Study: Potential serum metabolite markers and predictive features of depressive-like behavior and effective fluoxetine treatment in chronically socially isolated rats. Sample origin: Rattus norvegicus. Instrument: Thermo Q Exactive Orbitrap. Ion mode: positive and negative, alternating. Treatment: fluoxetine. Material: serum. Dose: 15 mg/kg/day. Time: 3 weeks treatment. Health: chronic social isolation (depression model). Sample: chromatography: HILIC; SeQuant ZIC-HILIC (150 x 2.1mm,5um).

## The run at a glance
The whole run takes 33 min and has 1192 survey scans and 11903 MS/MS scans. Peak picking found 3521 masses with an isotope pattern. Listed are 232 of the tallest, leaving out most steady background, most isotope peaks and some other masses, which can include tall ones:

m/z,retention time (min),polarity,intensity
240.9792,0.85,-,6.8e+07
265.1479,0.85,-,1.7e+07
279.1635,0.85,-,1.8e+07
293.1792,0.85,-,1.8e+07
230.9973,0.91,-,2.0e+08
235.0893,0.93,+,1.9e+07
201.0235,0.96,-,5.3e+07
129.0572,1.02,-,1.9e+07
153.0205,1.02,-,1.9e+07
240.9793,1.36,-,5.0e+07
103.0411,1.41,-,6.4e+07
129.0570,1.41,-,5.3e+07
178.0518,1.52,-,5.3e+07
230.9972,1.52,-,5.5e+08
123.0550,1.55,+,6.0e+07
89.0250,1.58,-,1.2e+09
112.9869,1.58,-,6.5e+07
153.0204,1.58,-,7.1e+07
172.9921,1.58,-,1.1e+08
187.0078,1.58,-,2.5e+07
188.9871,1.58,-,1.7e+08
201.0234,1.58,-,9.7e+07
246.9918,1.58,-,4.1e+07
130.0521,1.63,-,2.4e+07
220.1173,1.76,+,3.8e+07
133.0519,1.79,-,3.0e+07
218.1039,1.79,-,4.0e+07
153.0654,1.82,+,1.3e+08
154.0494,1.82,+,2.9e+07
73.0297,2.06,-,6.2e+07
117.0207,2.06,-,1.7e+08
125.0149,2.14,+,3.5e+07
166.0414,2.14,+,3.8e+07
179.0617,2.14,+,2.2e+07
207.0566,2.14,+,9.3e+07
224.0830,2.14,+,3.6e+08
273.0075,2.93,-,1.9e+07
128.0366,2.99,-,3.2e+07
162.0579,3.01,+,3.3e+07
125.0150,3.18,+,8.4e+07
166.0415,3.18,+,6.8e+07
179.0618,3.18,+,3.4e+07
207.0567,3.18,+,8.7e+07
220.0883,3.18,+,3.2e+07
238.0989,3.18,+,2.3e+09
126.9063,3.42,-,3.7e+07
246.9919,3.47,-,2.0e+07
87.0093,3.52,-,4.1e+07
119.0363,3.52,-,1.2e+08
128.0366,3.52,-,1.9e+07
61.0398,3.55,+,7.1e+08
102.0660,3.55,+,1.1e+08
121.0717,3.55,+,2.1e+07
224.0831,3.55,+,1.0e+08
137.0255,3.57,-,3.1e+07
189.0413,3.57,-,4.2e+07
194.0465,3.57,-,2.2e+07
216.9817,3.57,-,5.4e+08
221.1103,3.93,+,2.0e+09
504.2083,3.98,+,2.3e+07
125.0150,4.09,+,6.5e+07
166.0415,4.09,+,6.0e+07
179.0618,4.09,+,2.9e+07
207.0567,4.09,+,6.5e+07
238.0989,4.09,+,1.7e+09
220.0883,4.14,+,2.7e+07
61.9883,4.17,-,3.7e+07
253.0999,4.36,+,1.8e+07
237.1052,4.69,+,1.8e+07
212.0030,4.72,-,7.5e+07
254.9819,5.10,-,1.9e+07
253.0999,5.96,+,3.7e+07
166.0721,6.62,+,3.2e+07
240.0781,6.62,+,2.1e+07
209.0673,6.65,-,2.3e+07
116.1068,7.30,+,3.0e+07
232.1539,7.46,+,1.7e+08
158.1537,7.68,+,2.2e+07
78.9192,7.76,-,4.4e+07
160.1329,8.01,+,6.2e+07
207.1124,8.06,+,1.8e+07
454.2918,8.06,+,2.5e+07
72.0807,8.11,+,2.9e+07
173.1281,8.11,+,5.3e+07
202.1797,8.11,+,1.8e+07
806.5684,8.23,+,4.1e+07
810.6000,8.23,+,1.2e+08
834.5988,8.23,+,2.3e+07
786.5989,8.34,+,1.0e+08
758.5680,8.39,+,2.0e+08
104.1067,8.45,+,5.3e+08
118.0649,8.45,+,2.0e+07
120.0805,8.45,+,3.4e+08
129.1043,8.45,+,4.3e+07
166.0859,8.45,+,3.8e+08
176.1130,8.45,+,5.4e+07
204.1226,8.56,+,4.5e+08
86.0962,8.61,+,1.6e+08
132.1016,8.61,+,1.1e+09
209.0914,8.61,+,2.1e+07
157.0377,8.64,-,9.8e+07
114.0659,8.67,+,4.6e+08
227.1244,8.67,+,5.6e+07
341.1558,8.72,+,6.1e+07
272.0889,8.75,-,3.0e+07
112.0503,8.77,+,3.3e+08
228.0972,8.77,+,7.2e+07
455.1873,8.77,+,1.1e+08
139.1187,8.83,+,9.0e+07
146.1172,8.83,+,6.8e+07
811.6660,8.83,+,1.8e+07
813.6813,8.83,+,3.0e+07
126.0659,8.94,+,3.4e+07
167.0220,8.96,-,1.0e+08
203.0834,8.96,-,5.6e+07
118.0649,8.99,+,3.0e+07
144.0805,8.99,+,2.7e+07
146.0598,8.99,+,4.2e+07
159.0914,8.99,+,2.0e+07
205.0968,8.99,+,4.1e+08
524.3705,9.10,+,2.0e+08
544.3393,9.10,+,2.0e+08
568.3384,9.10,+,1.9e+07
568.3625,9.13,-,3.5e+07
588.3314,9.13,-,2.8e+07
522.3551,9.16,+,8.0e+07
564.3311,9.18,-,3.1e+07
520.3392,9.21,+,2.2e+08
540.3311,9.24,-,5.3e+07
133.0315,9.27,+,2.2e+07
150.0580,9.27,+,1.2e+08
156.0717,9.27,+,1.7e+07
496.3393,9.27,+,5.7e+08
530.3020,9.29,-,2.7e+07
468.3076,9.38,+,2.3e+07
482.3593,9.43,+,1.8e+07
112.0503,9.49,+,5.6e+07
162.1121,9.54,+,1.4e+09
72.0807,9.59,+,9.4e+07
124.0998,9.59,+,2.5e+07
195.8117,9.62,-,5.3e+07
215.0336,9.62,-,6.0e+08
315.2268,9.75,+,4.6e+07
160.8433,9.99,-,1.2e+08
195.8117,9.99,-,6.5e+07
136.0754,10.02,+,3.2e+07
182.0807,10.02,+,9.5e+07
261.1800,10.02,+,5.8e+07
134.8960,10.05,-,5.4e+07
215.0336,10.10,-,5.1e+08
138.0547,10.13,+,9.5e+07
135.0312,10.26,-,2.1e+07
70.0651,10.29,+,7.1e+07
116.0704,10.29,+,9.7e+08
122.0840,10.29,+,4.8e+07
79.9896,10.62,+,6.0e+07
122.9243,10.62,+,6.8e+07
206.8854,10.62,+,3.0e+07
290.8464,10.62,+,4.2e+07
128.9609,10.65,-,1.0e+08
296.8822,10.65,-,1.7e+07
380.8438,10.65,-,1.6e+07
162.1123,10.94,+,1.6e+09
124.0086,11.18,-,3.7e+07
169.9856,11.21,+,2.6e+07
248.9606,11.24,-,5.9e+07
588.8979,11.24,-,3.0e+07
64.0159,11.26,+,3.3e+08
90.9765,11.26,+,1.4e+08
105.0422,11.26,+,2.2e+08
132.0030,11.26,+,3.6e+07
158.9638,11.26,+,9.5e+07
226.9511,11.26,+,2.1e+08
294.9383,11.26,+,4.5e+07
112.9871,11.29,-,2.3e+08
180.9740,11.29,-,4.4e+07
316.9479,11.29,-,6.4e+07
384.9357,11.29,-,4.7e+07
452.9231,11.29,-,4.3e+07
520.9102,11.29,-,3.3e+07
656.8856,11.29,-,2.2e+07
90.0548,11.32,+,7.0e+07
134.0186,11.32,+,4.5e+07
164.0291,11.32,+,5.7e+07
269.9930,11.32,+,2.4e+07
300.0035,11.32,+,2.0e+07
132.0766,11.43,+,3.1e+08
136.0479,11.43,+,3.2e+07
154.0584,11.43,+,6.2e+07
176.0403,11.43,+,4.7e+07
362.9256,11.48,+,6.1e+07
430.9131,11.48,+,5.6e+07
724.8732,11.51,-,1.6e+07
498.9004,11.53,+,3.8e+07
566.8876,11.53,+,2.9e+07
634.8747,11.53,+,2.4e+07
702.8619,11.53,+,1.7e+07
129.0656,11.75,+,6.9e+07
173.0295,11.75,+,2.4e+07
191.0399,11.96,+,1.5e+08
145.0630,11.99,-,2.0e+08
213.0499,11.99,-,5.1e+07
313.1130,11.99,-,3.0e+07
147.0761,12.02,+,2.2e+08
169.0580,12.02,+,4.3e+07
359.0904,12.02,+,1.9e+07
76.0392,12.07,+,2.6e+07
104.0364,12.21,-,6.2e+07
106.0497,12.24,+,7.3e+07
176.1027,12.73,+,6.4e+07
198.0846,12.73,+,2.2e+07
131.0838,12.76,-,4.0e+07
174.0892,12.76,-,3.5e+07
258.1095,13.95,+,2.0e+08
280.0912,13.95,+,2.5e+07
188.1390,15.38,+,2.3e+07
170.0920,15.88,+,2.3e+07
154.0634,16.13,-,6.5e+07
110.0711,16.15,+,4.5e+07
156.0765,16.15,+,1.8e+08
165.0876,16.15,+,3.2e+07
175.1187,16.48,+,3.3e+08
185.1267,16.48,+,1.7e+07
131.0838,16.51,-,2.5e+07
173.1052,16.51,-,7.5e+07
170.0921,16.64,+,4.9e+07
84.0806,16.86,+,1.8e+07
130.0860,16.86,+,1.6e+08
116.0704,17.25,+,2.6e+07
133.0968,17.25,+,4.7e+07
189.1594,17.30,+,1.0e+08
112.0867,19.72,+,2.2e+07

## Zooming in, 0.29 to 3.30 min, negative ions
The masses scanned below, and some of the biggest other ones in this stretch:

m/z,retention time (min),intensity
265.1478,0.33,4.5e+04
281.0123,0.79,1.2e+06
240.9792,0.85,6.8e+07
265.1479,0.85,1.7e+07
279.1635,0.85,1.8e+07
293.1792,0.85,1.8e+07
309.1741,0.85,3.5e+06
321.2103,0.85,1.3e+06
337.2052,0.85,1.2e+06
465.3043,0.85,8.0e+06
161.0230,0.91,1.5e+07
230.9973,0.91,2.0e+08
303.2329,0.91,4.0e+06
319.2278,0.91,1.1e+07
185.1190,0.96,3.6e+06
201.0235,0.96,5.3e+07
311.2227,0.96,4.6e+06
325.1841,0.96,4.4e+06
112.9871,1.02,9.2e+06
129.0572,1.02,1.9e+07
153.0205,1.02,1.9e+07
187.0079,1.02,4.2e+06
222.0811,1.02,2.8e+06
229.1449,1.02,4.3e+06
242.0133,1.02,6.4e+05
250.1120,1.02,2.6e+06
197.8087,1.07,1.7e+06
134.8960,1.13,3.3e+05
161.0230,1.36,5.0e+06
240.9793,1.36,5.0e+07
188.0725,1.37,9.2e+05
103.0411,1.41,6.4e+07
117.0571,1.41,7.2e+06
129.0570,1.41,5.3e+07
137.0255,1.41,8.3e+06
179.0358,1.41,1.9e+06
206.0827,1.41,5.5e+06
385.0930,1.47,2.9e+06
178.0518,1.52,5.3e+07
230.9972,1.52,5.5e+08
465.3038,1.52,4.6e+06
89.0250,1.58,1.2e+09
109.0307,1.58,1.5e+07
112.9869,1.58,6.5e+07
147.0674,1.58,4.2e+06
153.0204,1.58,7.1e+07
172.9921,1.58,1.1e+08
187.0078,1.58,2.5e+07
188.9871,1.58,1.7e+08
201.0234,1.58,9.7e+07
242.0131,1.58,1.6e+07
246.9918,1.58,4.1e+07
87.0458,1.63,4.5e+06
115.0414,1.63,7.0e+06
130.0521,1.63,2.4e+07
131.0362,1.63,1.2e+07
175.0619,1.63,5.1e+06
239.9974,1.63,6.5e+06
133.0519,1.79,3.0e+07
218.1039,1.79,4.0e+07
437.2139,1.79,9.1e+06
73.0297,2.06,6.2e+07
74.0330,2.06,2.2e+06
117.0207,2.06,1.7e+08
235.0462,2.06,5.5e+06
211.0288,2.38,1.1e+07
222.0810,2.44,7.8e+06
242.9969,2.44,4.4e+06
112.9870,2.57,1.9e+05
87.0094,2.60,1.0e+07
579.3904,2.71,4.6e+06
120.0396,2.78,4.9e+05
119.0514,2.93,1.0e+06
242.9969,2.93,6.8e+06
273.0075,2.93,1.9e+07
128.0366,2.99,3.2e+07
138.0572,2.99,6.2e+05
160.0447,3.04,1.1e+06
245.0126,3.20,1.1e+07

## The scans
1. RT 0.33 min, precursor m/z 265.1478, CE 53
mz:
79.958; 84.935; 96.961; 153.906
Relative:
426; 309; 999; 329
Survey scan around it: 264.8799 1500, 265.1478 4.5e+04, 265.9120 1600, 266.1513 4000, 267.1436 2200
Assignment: Likely formula C12H26O4S ([M-H]-, ion C12H25O4S-). Confidence 0.91.
Annotated peaks: 96.961 HO4S-

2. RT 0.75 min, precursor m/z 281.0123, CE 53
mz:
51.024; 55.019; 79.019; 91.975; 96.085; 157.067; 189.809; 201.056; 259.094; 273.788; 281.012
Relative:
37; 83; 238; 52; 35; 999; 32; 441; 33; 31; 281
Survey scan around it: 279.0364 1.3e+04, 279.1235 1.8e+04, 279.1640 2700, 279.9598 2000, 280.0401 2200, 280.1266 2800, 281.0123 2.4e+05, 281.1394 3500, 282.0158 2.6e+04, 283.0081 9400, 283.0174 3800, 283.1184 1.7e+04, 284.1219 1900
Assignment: Ion formula probably C12H9O6S-. Confidence 0.64.
Annotated peaks: 281.012 C12H9O6S- (precursor); 201.056 C12H9O3- (loss of SO3); 157.067 C11H9O-; 79.019 C5H3O-; 55.019 C3H3O-

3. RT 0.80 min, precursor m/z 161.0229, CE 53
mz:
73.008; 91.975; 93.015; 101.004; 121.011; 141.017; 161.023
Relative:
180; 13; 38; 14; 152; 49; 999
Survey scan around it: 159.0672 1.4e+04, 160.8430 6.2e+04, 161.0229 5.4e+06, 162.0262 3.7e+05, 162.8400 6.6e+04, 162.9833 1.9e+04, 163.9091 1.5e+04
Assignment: Likely formula C7H5F3O ([M-H]-, ion C7H4F3O-). Confidence 0.91. Likely class: Benzene and substituted derivatives.
Annotated peaks: 161.023 C7H4F3O- (precursor); 141.017 C7H3F2O- (loss of HF)
Possible structures for C7H5F3O [M-H]- (probability): 0.32 4-Trifluoromethylphenol, Oc1ccc(C(F)(F)F)cc1; 0.14 3-(Trifluoromethyl)phenol, Oc1cccc(C(F)(F)F)c1; 0.11 2-(trifluoromethyl)phenol, Oc1ccccc1C(F)(F)F; 0.43 something else

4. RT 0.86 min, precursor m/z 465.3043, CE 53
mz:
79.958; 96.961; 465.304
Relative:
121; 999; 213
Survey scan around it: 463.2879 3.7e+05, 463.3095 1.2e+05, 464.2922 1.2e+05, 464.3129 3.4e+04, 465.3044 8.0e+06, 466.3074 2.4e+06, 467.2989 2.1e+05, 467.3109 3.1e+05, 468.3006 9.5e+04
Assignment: Likely cholesterol sulfate, CC(C)CCCC(C)C1CCC2C3CC=C4CC(OS(=O)(=O)O)CCC4(C)C3CCC12C or a close isomer (C27H46O4S, [M-H]-). Confidence 0.84.
Annotated peaks: 465.304 C27H45O4S- (precursor); 96.961 HO4S-
Possible structures for C27H46O4S [M-H]- (probability): 0.32 cholesterol sulfate, CC(C)CCCC(C)C1CCC2C3CC=C4CC(OS(=O)(=O)O)CCC4(C)C3CCC12C; 0.68 something else

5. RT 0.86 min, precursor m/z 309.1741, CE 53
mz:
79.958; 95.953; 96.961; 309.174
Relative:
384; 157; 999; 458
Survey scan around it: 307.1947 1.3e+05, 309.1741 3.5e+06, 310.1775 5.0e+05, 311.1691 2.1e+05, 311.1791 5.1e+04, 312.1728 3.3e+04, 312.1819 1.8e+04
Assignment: [M-H]- of C14H30O5S; a weak lead is C12-ae1s (tentative), CCCCCCCCCCCCOCCOS(=O)(=O)O or something close to it. Confidence 0.64. Likely class: Organic sulfuric acids and derivatives.
Annotated peaks: 309.174 C14H29O5S- (precursor); 96.961 HO4S-

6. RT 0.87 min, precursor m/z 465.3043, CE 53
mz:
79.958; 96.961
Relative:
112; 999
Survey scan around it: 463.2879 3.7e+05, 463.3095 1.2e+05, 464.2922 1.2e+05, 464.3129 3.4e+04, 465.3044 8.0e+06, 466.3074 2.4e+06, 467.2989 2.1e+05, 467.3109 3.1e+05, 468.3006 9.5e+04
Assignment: Tentatively cholesterol sulfate, CC(C)CCCC(C)C1CCC2C3CC=C4CC(OS(=O)(=O)O)CCC4(C)C3CCC12C (C27H46O4S, [M-H]-). Confidence 0.52. Likely class: Steroids and steroid derivatives.
Annotated peaks: 96.961 HO4S-
Possible structures for C27H46O4S [M-H]- (probability): 0.52 cholesterol sulfate, CC(C)CCCC(C)C1CCC2C3CC=C4CC(OS(=O)(=O)O)CCC4(C)C3CCC12C; 0.48 something else

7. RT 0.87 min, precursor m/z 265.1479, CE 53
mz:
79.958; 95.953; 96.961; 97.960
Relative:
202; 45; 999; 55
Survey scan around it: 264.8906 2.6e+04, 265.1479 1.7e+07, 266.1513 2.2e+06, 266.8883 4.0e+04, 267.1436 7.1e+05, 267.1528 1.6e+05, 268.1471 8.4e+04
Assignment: [M-H]- of C12H26O4S; a weak lead is Dodecyl sulfate, CCCCCCCCCCCCOS(=O)(=O)O or something close to it. Confidence 0.61. Likely class: Organic sulfuric acids and derivatives.
Annotated peaks: 96.961 HO4S-

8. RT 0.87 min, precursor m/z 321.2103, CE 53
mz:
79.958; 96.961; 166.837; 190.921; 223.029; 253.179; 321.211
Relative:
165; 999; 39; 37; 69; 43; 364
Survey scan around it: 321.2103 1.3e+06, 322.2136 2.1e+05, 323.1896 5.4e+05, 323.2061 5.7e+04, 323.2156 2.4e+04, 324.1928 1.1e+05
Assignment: Likely Hexadecyl sulfate, CCCCCCCCCCCCCCCCOS(=O)(=O)O or a close isomer (C16H34O4S, [M-H]-). Confidence 0.72.
Annotated peaks: 321.211 C16H33O4S- (precursor); 96.961 HO4S-
Possible structures for C16H34O4S [M-H]- (probability): 0.23 Hexadecyl sulfate, CCCCCCCCCCCCCCCCOS(=O)(=O)O; 0.14 7-methylpentadecyl hydrogen sulfate, CCCCCCCCC(C)CCCCCCOS(=O)(=O)O; 0.05 8-methylpentadecyl hydrogen sulfate, CCCCCCCC(C)CCCCCCCOS(=O)(=O)O; 0.04 10-methylpentadecyl hydrogen sulfate, CCCCCC(C)CCCCCCCCCOS(=O)(=O)O; 0.04 9-methylpentadecyl hydrogen sulfate, CCCCCCC(C)CCCCCCCCOS(=O)(=O)O; 0.50 something else

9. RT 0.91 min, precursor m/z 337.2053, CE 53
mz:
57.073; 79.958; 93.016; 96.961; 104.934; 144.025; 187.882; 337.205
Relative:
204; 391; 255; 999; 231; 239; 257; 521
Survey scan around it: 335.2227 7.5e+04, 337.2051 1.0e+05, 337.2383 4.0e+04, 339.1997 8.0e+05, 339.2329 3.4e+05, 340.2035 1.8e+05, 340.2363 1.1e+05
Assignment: Likely 2-tetradecoxyethyl hydrogen sulfate, CCCCCCCCCCCCCCOCCOS(=O)(=O)O or a close isomer (C16H34O5S, [M-H]-). Confidence 0.74. Likely class: Organic sulfuric acids and derivatives. This scan alone may not settle the call.
Annotated peaks: 337.205 C16H33O5S- (precursor); 96.961 HO4S-

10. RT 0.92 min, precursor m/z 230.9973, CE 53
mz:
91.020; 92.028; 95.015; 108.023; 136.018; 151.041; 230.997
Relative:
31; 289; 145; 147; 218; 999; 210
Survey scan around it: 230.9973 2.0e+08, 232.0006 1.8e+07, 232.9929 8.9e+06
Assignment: Ion formula probably C8H7O6S-. Confidence 0.89.
Annotated peaks: 230.997 C8H7O6S- (precursor); 151.041 C8H7O3- (loss of SO3); 136.018 C7H4O3-•; 95.015 C5H3O2-; 92.028 C6H4O-•
Possible structures for C8H8O6S [M-H]- (probability): 0.19 methyl-4-hydroxybenzoate O-sulfate, COC(=O)c1ccc(OS(=O)(=O)O)cc1; 0.04 Vanillin-4-sulfate, COc1cc(C=O)ccc1OS(=O)(=O)O; 0.77 something else

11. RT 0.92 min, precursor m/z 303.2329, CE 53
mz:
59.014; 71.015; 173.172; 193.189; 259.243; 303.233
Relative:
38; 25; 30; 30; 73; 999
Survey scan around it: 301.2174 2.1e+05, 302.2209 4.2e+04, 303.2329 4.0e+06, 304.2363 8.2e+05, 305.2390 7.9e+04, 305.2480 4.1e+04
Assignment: Composition C20H31O2-; not identified further.

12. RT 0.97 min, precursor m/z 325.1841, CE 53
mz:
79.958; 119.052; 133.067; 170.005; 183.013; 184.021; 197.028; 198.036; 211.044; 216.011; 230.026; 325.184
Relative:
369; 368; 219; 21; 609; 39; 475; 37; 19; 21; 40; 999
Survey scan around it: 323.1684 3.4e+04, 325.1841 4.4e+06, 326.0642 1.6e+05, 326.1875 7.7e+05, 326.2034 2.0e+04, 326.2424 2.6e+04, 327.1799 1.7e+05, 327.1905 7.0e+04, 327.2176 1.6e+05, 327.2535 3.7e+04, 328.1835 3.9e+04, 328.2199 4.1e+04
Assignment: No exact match. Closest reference: C11-LAS, CCCCCCC(CCCC)c1ccc(S(=O)(=O)O)cc1 ([M-H]- 311.1686), shifted by +14.0157 (+CH2). 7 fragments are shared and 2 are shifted. Likely C18H30O3S, observed as [M-H]-. Likely change: one more CH2 (methylated form or homolog). Treat the relationship as a lead only.
Annotated peaks: 325.184 C18H29O3S- (precursor); 211.044 C10H11O3S-; 197.028 C9H9O3S-; 183.013 C8H7O3S-; 133.067 C9H9O-; 119.052 C8H7O-

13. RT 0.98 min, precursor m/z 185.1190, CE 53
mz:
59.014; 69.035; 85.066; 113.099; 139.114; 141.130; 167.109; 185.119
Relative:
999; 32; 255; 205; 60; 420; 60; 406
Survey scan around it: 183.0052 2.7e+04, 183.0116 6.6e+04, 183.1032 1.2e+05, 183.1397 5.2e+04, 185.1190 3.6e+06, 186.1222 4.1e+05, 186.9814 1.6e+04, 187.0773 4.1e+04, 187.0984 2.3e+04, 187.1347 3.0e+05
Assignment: Composition C10H17O3-; not identified further. Confidence 0.92.
Annotated peaks: 185.119 C10H17O3- (precursor); 167.109 C10H15O2- (loss of H2O); 141.130 C9H17O- (loss of CO2); 139.114 C9H15O- (loss of CH2O2); 85.066 C5H9O-; 59.014 C2H3O2-

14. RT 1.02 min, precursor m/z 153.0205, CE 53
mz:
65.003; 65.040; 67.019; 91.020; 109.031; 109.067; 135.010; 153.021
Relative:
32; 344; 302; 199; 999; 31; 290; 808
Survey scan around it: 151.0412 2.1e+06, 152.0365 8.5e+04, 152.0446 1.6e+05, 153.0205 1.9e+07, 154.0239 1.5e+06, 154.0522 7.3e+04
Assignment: Likely formula C7H6O4 ([M-H]-, ion C7H5O4-). Confidence 0.91.
Annotated peaks: 153.021 C7H5O4- (precursor); 67.019 C4H3O- (loss of C3H2O3); 65.040 C5H5- (loss of C2O4)
Possible structures for C7H6O4 [M-H]- (probability): 0.13 3,5-dihydroxybenzoic acid, O=C(O)c1cc(O)cc(O)c1; 0.08 2,4-Dihydroxybenzoic acid, O=C(O)c1ccc(O)cc1O; 0.07 2,6-Dihydroxybenzoic acid, O=C(O)c1c(O)cccc1O; 0.72 something else

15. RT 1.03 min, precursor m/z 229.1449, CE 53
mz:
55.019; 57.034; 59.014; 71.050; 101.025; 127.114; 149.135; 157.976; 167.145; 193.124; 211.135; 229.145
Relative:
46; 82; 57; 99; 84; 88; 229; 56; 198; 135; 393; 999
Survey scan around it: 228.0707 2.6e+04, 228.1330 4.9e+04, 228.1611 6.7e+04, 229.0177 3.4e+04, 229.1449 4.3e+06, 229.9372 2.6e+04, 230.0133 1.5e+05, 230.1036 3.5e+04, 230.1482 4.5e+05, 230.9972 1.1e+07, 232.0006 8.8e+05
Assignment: Likely formula C12H22O4 ([M-H]-, ion C12H21O4-). Confidence 0.89.
Annotated peaks: 229.145 C12H21O4- (precursor); 211.135 C12H19O3- (loss of H2O); 193.124 C12H17O2- (loss of 2 H2O); 167.145 C11H19O- (loss of CH2O3); 149.135 C11H17- (loss of CH4O4); 101.025 C4H5O3-; 71.050 C4H7O-; 59.014 C2H3O2-; 57.034 C3H5O-; 55.019 C3H3O-
Possible structures for C12H22O4 [M-H]- (probability): 0.22 Dodecanedioic acid, O=C(O)CCCCCCCCCCC(=O)O; 0.78 something else

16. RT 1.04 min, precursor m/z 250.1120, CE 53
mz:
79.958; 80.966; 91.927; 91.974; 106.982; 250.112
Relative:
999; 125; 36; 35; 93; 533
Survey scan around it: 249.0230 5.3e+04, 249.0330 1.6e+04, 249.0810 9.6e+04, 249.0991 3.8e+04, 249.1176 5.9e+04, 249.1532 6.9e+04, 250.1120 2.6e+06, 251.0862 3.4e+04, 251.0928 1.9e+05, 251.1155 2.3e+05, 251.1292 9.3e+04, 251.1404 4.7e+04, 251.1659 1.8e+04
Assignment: Reads as calcium adduct ion (CaC12H20NO2-). Confidence 0.65.

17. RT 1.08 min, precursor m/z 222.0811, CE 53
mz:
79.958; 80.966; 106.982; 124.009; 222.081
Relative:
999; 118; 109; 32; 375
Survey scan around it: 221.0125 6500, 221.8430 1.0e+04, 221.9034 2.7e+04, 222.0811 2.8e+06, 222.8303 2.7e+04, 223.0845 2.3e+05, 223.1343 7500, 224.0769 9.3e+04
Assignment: Reads as inorganic or metal-containing ion. Confidence 0.80.

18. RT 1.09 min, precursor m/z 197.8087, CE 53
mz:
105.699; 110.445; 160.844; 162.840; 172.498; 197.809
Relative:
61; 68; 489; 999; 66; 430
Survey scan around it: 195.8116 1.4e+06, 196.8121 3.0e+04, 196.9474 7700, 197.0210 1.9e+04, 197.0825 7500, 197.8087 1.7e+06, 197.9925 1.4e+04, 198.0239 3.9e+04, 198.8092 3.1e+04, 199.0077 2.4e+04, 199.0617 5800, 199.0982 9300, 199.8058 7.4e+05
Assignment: Reads as inorganic or metal-containing ion. This scan alone may not settle the call. Confidence 0.78.

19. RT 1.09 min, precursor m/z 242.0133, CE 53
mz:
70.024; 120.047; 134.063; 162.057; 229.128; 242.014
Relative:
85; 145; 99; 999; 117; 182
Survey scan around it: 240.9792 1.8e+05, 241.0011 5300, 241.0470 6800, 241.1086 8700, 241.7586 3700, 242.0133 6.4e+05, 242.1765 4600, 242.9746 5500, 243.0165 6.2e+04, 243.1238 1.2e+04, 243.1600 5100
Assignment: Likely formula C9H9NO5S ([M-H]-, ion C9H8NO5S-). This scan alone may not settle the call. Confidence 0.81.
Annotated peaks: 242.014 C9H8NO5S- (precursor); 162.057 C9H8NO2- (loss of SO3)
Possible structures for C9H9NO5S [M-H]- (probability): 0.10 O=C1CCc2c(cccc2OS(=O)(=O)O)N1 (in silico); 0.90 something else

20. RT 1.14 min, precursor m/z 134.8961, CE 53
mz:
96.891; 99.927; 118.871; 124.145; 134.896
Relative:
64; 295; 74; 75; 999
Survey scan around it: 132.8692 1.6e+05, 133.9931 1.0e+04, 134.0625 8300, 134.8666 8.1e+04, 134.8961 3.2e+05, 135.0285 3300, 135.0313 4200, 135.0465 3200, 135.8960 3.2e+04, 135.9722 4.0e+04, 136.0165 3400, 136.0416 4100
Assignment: Reads as inorganic or metal-containing ion. Confidence 0.65.

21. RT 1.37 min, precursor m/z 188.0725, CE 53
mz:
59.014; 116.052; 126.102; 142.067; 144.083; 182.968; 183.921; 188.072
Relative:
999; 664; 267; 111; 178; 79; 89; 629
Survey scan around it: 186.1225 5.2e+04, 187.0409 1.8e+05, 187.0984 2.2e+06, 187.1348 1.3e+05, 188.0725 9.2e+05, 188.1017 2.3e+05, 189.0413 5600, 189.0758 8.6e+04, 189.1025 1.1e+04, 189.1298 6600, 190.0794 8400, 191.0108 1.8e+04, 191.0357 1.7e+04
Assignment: Composition C11H10NO2-; not identified further. Confidence 0.92.
Annotated peaks: 188.072 C11H10NO2- (precursor); 144.083 C10H10N- (loss of CO2); 142.067 C10H8N- (loss of CH2O2); 59.014 C2H3O2-

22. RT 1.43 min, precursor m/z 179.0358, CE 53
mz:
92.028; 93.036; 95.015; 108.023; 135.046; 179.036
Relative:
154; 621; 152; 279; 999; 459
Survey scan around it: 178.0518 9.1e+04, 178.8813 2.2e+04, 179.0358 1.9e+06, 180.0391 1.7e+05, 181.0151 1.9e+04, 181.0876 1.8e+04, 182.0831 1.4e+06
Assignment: Likely formula C9H8O4 ([M-H]-, ion C9H7O4-). Confidence 0.92. Likely class: Organooxygen compounds.
Annotated peaks: 179.036 C9H7O4- (precursor); 135.046 C8H7O2- (loss of CO2); 95.015 C5H3O2- (loss of C4H4O2); 93.036 C6H5O- (loss of C3H2O3); 92.028 C6H4O-•
Possible structures for C9H8O4 [M-H]- (probability): 0.04 4-acetoxybenzoic acid, CC(=O)Oc1ccc(C(=O)O)cc1; 0.04 Umbellic acid, O=C(O)C=Cc1ccc(O)cc1O; 0.04 3-(4-hydroxyphenyl)-3-oxopropanoic acid, O=C(O)CC(=O)c1ccc(O)cc1; 0.88 something else

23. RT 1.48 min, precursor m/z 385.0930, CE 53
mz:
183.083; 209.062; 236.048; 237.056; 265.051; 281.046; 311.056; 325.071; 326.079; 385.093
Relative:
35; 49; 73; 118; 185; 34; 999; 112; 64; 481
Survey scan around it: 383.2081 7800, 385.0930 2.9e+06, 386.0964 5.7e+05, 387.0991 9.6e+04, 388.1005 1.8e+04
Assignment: Composition C20H17O8-; not identified further. Confidence 0.94.
Annotated peaks: 385.093 C20H17O8- (precursor); 311.056 C17H11O6- (loss of C3H6O2); 265.051 C16H9O4-; 237.056 C15H9O3-; 209.062 C14H9O2-

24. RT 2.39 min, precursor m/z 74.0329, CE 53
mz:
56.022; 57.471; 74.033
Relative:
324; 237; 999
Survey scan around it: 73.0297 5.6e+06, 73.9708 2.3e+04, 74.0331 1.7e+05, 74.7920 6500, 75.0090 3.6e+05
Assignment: Ion formula probably C3H5O2-. The selected precursor is its M+1 isotope peak.

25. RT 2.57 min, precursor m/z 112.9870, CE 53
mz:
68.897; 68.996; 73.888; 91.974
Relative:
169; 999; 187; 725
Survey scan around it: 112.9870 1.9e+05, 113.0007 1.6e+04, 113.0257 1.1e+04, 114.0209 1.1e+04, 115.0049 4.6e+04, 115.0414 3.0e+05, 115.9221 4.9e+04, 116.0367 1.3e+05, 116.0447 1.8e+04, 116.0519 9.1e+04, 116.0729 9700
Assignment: Reads as inorganic or metal-containing ion. Confidence 0.65.

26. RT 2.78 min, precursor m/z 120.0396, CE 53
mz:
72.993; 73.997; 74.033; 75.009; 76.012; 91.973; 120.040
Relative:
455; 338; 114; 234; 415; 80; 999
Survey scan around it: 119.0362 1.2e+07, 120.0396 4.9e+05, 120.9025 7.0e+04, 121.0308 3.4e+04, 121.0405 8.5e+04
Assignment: No confident match or formula.

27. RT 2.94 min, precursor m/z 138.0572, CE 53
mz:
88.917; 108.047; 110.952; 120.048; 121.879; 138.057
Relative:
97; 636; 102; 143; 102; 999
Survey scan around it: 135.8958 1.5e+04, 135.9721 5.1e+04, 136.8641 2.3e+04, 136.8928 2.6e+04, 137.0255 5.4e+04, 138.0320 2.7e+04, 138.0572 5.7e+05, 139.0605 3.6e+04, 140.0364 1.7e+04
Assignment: Ranked ion formulas (unconfirmed): C4H9FNO3-, score 1.00. Top candidate: [M-H]- of C4H10FNO3. Under C4H9FNO3-: assigned ions: 120.048 C4H7FNO2-, 108.047 C3H7FNO2-. Mass differences fit H2O to 120.048, CH2O to 108.047.

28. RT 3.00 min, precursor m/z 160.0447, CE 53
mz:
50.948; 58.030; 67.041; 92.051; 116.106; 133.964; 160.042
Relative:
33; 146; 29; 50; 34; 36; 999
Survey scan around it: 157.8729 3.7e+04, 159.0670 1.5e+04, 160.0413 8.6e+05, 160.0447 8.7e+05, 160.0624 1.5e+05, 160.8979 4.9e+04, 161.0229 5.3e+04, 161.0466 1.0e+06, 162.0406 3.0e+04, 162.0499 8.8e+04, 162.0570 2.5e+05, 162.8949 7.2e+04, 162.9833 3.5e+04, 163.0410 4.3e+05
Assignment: Unassigned. The spectrum may be mixed.

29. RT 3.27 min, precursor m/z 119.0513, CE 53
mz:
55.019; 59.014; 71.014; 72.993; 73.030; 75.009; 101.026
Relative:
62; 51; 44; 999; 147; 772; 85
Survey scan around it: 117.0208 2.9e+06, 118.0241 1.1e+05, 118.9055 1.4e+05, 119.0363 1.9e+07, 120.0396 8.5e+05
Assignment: No annotation. The spectrum may be mixed.

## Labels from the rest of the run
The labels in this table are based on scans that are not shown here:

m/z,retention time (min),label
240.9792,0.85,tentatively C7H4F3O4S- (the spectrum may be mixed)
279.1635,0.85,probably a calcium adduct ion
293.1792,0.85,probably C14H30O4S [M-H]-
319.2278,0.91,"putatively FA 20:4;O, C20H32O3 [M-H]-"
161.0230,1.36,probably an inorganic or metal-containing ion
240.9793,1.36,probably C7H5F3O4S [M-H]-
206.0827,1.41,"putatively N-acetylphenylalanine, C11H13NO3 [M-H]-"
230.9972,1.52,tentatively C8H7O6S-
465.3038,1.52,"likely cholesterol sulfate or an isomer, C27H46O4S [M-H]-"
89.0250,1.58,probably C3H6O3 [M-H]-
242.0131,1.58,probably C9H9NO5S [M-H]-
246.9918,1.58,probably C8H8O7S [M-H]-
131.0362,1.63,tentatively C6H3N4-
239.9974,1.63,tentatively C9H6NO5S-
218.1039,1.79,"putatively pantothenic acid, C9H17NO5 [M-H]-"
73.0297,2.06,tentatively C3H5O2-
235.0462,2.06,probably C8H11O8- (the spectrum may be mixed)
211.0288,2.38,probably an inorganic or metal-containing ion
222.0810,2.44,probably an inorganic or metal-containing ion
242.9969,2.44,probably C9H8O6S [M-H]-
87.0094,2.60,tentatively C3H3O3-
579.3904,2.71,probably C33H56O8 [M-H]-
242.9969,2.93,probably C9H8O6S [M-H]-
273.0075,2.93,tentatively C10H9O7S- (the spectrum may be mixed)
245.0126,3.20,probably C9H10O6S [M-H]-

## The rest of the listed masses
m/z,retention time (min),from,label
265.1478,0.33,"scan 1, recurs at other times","probably C12H26O4S [M-H]- (perhaps background, or a peak's tail)"
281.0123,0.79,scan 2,tentatively C12H9O6S-
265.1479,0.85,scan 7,"tentatively Dodecyl sulfate or an isomer, C12H26O4S [M-H]-, usually a lab contaminant"
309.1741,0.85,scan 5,"tentatively C12-ae1s (tentative) or an isomer, C14H30O5S [M-H]-, usually a lab contaminant"
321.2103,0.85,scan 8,"likely Hexadecyl sulfate or an isomer, C16H34O4S [M-H]-, usually a lab contaminant"
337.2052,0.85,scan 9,"likely 2-tetradecoxyethyl hydrogen sulfate or an isomer, C16H34O5S [M-H]-, usually a lab contaminant"
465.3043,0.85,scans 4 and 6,"likely cholesterol sulfate or an isomer, C27H46O4S [M-H]-"
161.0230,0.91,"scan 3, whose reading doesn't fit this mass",unassigned
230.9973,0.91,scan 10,tentatively C8H7O6S-
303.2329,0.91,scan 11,probably C20H31O2-
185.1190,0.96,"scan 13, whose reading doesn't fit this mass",unassigned
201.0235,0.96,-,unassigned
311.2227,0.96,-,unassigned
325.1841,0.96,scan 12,probably C18H30O3S [M-H]-
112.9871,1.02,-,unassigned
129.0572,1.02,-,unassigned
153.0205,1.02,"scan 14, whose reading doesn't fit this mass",unassigned
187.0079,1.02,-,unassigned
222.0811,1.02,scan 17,probably an inorganic or metal-containing ion
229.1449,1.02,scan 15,probably C12H22O4 [M-H]-
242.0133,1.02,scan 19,probably C9H9NO5S [M-H]-
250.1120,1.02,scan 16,probably a calcium adduct ion
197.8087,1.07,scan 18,probably an inorganic or metal-containing ion
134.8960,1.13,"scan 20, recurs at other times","probably an inorganic or metal-containing ion (perhaps background, or a peak's tail)"
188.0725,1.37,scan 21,C11H10NO2-
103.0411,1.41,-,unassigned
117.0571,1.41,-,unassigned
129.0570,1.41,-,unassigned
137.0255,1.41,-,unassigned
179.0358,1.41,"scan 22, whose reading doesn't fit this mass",unassigned
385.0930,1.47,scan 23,C20H17O8-
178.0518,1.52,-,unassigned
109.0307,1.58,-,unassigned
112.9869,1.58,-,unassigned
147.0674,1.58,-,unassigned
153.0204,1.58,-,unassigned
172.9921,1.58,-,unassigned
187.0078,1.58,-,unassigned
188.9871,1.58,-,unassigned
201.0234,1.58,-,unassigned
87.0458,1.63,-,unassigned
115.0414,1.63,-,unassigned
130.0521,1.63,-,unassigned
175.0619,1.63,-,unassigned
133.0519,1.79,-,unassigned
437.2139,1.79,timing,probably [2M-H]- of the molecule that gives 218.1039 (putatively pantothenic acid)
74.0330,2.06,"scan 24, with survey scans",probably an isotope peak of 73.0297
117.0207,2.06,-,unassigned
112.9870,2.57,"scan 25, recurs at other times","probably an inorganic or metal-containing ion (perhaps background, or a peak's tail)"
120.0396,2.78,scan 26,unassigned
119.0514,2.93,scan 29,unassigned
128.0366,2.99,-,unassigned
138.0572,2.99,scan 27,unassigned
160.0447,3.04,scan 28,unassigned

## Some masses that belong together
- At 1.79 min, 2 masses probably come from one molecule, putatively pantothenic acid (C9H17NO5): 218.1039 [M-H]- and 437.2139 [2M-H]-.